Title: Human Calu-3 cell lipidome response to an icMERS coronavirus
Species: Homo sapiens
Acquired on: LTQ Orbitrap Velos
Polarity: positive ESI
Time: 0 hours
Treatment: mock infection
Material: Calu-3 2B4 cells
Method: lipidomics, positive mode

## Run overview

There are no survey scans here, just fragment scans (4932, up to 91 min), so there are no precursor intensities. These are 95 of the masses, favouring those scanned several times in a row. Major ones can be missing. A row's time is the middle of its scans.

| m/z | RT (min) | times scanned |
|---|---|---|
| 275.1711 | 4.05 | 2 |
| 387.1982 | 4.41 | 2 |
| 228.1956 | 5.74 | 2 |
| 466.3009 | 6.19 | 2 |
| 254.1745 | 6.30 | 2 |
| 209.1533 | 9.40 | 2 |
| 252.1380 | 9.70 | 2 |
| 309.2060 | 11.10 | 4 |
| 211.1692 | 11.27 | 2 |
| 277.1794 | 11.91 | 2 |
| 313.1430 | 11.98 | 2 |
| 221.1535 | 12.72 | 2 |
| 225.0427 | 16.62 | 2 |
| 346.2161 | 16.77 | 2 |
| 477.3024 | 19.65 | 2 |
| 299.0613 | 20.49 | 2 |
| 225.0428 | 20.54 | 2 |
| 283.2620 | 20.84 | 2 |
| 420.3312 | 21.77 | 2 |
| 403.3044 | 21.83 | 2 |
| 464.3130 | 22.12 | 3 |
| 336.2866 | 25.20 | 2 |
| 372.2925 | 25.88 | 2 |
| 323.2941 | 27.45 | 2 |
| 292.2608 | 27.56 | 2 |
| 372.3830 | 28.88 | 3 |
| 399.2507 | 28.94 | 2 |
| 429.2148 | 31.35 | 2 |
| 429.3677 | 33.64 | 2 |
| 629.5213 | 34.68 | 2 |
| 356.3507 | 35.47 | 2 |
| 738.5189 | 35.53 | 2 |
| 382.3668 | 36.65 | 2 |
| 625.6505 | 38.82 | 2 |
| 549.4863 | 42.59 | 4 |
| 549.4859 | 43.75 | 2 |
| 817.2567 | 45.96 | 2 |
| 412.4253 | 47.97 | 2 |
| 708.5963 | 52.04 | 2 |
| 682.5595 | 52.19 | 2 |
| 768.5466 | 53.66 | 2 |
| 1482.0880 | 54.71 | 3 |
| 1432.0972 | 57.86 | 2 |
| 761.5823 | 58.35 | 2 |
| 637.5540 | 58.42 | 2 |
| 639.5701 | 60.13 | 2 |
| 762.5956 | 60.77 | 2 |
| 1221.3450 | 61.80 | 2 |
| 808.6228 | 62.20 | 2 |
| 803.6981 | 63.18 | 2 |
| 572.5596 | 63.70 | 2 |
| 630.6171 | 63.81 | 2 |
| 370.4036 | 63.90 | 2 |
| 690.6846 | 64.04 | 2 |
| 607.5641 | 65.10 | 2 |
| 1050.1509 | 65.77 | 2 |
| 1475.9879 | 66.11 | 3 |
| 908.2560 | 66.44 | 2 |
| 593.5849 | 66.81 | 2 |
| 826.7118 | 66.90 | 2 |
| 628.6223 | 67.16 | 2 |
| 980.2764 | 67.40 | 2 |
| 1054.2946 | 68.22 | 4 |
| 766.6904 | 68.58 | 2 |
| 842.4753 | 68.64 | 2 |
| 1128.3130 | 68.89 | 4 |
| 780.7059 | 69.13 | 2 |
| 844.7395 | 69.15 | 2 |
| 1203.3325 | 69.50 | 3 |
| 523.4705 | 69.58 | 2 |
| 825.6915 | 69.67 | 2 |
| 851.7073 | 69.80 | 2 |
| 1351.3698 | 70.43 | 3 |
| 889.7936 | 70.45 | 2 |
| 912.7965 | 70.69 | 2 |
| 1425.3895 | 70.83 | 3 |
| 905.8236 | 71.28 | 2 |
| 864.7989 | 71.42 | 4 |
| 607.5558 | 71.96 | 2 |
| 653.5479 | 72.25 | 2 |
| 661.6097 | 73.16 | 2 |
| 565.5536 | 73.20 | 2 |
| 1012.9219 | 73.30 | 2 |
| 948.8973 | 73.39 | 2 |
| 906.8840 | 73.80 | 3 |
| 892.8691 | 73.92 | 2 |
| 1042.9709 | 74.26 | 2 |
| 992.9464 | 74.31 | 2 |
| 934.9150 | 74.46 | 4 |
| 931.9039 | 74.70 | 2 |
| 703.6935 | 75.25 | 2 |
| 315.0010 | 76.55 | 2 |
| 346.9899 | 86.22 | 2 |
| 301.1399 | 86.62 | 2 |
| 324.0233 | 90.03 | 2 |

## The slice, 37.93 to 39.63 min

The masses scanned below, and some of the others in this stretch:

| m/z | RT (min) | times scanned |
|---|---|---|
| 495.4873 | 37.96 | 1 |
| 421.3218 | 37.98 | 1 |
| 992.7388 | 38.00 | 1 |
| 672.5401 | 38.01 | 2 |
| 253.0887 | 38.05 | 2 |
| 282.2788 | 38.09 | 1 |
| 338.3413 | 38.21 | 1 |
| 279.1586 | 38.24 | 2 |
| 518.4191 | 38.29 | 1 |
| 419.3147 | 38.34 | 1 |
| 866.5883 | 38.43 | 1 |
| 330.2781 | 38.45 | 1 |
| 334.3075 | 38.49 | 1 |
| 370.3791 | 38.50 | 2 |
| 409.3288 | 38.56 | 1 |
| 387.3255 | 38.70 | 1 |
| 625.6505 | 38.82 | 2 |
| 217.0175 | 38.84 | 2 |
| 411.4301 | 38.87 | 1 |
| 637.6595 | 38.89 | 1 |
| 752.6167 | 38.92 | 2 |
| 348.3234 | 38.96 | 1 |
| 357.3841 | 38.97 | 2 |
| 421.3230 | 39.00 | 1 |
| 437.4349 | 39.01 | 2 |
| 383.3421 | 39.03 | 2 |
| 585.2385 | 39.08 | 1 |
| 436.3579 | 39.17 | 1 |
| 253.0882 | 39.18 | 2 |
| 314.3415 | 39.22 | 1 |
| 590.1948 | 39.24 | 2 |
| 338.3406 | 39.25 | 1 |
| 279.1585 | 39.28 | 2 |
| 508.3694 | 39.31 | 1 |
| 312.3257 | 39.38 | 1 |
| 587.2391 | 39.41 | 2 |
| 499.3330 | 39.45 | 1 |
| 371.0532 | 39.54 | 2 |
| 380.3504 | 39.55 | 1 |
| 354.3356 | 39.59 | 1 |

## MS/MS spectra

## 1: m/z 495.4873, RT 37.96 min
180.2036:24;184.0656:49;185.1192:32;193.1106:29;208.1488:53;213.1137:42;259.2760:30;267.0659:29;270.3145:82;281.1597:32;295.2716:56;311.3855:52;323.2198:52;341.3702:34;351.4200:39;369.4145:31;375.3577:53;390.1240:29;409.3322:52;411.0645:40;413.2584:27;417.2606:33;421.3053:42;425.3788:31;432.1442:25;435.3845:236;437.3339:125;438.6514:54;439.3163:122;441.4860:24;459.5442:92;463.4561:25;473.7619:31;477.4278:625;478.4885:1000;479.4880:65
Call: Composition C31H63N2O2+; not identified further. A better scan would help confirm this.

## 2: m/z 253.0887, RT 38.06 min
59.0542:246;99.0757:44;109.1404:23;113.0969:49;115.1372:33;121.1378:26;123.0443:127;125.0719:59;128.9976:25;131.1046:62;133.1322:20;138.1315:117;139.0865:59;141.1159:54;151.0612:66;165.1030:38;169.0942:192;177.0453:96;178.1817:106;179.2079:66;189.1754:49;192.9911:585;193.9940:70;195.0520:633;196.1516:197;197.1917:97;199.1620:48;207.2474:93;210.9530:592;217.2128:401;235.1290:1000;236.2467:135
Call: By mass alone: 123.0443 C7H7O2+. No confident formula. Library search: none.

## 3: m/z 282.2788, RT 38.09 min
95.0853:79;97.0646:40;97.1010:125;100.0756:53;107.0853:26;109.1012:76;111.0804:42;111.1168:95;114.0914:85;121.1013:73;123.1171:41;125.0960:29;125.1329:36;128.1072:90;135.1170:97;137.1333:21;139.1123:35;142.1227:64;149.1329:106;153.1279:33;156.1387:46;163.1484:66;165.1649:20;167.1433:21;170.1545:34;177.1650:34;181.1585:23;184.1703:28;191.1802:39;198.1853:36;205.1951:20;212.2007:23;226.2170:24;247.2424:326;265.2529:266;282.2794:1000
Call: Tentatively the lipid FA 18:1 amide (C18H35NO, [M+H]+).
Assigned peaks:
- 282.2794 C18H36NO+ (precursor)
- 265.2529 C18H33O+
- 247.2424 C18H31+
- 226.2170 C14H28NO+
- 212.2007 C13H26NO+
- 205.1951 C15H25+
- 198.1853 C12H24NO+
- 184.1703 C11H22NO+
- 181.1585 C12H21O+
- 170.1545 C10H20NO+
- 167.1433 C11H19O+
- 165.1649 C12H21+
- 156.1387 C9H18NO+
- 153.1279 C10H17O+
- 149.1329 C11H17+
- 142.1227 C8H16NO+
- 139.1123 C9H15O+
- 137.1333 C10H17+
- 135.1170 C10H15+
- 128.1072 C7H14NO+
- 125.1329 C9H17+
- 125.0960 C8H13O+
- 123.1171 C9H15+
- 121.1013 C9H13+
- 114.0914 C6H12NO+
- 111.1168 C8H15+
- 111.0804 C7H11O+
- 109.1012 C8H13+
- 107.0853 C8H11+
- 100.0756 C5H10NO+
- 97.1010 C7H13+
- 97.0646 C6H9O+
- 95.0853 C7H11+

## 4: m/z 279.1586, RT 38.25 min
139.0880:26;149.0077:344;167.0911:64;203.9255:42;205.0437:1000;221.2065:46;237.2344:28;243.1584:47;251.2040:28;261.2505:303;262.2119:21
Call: Composition C16H23O4+; not identified further. A better scan would help confirm this. Much of the strong signal is not assigned to this ion.

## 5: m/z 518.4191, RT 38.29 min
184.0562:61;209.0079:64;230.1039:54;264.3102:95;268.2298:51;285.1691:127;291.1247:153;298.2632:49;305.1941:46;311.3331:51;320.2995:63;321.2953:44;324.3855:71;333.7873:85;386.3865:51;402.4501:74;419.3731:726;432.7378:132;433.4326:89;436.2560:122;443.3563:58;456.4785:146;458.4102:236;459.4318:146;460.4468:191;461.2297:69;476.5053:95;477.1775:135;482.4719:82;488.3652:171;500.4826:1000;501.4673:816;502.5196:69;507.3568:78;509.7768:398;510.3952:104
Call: Ion formula probably C32H56NO4+. Much of the strong signal is not assigned to this ion.

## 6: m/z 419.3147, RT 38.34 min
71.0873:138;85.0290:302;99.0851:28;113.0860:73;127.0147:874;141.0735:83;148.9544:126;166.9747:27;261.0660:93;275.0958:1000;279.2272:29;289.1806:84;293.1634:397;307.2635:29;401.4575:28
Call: Ion formula probably C26H43O4+. Much of the strong signal is not assigned to this ion.

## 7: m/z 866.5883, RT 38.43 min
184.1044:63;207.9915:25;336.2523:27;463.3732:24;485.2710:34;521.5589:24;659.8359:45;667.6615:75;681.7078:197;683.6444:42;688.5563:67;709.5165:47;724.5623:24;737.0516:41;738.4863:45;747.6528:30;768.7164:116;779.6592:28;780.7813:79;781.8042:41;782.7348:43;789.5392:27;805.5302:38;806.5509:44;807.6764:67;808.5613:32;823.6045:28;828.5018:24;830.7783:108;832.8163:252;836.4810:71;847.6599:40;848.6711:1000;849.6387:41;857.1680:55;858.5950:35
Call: Ion formula probably C48H85NO10P+. Much of the strong signal is not assigned to this ion.

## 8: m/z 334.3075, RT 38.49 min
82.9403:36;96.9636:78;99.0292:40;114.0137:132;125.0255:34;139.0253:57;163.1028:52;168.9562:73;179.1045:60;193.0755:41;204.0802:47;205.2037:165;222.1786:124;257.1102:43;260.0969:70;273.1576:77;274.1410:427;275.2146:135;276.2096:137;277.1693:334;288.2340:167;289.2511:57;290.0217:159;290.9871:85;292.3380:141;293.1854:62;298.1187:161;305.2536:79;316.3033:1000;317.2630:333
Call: Ion formula probably C20H41NNaO+. This ion alone may not settle the call. Much of the strong signal is not assigned to this ion.

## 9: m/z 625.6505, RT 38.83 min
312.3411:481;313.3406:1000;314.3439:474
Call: Ion formula probably C40H83N2O2+. What was isolated is the M+2 isotope of that ion.

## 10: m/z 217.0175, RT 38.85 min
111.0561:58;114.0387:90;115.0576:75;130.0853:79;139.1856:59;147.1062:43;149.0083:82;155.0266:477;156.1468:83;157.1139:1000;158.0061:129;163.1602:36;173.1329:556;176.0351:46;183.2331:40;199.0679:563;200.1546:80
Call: No confident formula. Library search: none.

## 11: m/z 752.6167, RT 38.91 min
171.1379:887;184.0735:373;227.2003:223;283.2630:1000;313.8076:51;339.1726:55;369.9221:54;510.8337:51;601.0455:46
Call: Ranked ion formulas (unconfirmed): C41H87NO8P+ 0.30. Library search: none.

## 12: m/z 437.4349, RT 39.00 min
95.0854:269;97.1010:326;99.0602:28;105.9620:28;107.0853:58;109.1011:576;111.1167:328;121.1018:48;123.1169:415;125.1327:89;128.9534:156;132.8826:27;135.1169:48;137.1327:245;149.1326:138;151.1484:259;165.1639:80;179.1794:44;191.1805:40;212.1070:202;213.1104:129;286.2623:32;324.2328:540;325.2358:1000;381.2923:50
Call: C29H57O2+; most likely C29H56O2 as [M+H]+. No structure assigned.
Assigned peaks:
- 191.1805 C14H23+
- 179.1794 C13H23+
- 165.1639 C12H21+
- 151.1484 C11H19+
- 149.1326 C11H17+
- 137.1327 C10H17+
- 135.1169 C10H15+
- 125.1327 C9H17+
- 123.1169 C9H15+
- 121.1018 C9H13+
- 111.1167 C8H15+
- 109.1011 C8H13+
- 107.0853 C8H11+
- 97.1010 C7H13+
- 95.0854 C7H11+

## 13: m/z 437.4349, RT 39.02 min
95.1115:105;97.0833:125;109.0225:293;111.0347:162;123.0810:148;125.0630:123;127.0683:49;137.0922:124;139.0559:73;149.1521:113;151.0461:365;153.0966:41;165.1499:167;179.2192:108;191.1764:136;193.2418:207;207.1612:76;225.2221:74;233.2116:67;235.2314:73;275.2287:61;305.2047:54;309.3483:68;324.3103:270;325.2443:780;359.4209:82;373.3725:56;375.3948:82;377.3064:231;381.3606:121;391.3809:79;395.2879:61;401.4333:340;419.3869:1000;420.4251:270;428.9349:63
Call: Ion formula probably C29H57O2+. A better scan would help confirm this. Much of the strong signal is not assigned to this ion.

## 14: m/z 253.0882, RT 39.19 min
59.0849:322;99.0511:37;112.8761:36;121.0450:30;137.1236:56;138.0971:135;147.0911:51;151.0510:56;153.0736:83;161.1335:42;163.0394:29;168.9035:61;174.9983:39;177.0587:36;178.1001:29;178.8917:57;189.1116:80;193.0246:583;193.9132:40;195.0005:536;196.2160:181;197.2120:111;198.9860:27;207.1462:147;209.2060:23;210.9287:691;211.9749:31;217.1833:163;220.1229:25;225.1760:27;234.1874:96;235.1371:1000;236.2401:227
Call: By mass alone: 59.0849 C4H11+. No confident formula. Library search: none.

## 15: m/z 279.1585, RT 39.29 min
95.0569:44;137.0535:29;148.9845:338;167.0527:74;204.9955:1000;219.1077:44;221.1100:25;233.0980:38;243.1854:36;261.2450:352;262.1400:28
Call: Composition C16H23O4+; not identified further. A better scan would help confirm this. Much of the strong signal is not assigned to this ion.

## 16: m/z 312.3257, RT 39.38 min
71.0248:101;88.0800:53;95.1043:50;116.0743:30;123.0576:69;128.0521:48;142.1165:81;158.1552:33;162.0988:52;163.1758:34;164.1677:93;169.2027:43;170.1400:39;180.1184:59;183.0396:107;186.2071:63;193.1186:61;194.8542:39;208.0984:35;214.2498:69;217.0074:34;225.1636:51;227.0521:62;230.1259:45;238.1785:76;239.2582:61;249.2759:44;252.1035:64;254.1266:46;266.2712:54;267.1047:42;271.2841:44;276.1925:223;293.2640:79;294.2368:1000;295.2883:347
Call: Ion formula probably C20H42NO+. Much of the strong signal is not assigned to this ion.

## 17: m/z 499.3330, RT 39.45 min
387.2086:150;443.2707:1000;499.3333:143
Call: Ion formula probably C31H48O3P+.
Assigned peaks:
- 499.3333 C31H48O3P+ (precursor)
- 443.2707 C27H40O3P+
- 387.2086 C23H32O3P+

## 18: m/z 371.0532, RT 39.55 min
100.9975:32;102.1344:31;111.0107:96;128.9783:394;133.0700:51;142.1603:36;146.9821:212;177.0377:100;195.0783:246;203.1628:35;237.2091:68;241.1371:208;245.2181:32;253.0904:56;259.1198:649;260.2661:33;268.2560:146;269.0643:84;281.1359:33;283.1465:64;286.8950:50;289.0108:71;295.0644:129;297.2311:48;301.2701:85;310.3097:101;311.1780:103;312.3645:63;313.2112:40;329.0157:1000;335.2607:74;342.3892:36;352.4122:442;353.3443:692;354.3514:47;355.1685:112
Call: Likely metal adduct ion. A better scan would help confirm this.

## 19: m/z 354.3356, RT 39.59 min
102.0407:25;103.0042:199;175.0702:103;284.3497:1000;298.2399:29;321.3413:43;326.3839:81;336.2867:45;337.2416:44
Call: Ion formula probably C22H44NO2+. Much of the strong signal is not assigned to this ion.

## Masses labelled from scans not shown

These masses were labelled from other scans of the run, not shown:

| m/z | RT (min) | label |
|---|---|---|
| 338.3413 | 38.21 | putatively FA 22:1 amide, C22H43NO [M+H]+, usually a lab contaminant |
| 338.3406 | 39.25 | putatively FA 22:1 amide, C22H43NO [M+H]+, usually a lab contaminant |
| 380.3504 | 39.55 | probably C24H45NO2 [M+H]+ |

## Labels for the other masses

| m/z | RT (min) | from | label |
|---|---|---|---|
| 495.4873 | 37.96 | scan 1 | probably C31H63N2O2+ |
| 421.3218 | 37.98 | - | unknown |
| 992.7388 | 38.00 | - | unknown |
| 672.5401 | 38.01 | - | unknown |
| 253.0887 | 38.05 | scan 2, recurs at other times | unknown (perhaps background, or a peak's tail) |
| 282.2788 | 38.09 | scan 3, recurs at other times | tentatively FA 18:1 amide, C18H35NO [M+H]+, usually a lab contaminant (perhaps background, or a peak's tail) |
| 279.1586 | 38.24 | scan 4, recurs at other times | probably C16H23O4+ (the spectrum may be mixed) (perhaps background, or a peak's tail) |
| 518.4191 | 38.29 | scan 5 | tentatively C32H56NO4+ (the spectrum may be mixed) |
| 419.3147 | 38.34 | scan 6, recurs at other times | tentatively C26H43O4+ (the spectrum may be mixed) (perhaps background, or a peak's tail) |
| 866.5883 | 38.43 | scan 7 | tentatively C48H85NO10P+ (the spectrum may be mixed) |
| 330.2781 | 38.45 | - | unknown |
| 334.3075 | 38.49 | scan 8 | tentatively C20H41NNaO+ (the spectrum may be mixed) |
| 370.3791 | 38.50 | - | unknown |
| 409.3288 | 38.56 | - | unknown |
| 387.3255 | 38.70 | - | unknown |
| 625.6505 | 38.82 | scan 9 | perhaps an isotope peak of C40H83N2O2+ |
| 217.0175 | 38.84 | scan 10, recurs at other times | unknown (perhaps background, or a peak's tail) |
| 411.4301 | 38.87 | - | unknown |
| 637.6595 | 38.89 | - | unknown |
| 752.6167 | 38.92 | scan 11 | unknown |
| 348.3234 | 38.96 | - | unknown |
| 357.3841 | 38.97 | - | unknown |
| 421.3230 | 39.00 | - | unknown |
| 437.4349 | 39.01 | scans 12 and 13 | probably C29H56O2 [M+H]+ |
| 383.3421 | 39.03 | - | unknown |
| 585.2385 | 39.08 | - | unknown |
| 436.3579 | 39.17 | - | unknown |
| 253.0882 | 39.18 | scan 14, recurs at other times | unknown (perhaps background, or a peak's tail) |
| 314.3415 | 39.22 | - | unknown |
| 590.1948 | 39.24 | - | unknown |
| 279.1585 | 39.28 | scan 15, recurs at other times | probably C16H23O4+ (the spectrum may be mixed) (perhaps background, or a peak's tail) |
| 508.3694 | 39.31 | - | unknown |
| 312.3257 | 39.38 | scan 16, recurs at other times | tentatively C20H42NO+ (the spectrum may be mixed) (perhaps background, or a peak's tail) |
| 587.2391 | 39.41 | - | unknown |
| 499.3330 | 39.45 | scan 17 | tentatively C31H48O3P+ |
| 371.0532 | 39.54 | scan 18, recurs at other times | probably a metal adduct ion (perhaps background, or a peak's tail) |
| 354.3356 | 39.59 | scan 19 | tentatively C22H44NO2+ (the spectrum may be mixed) |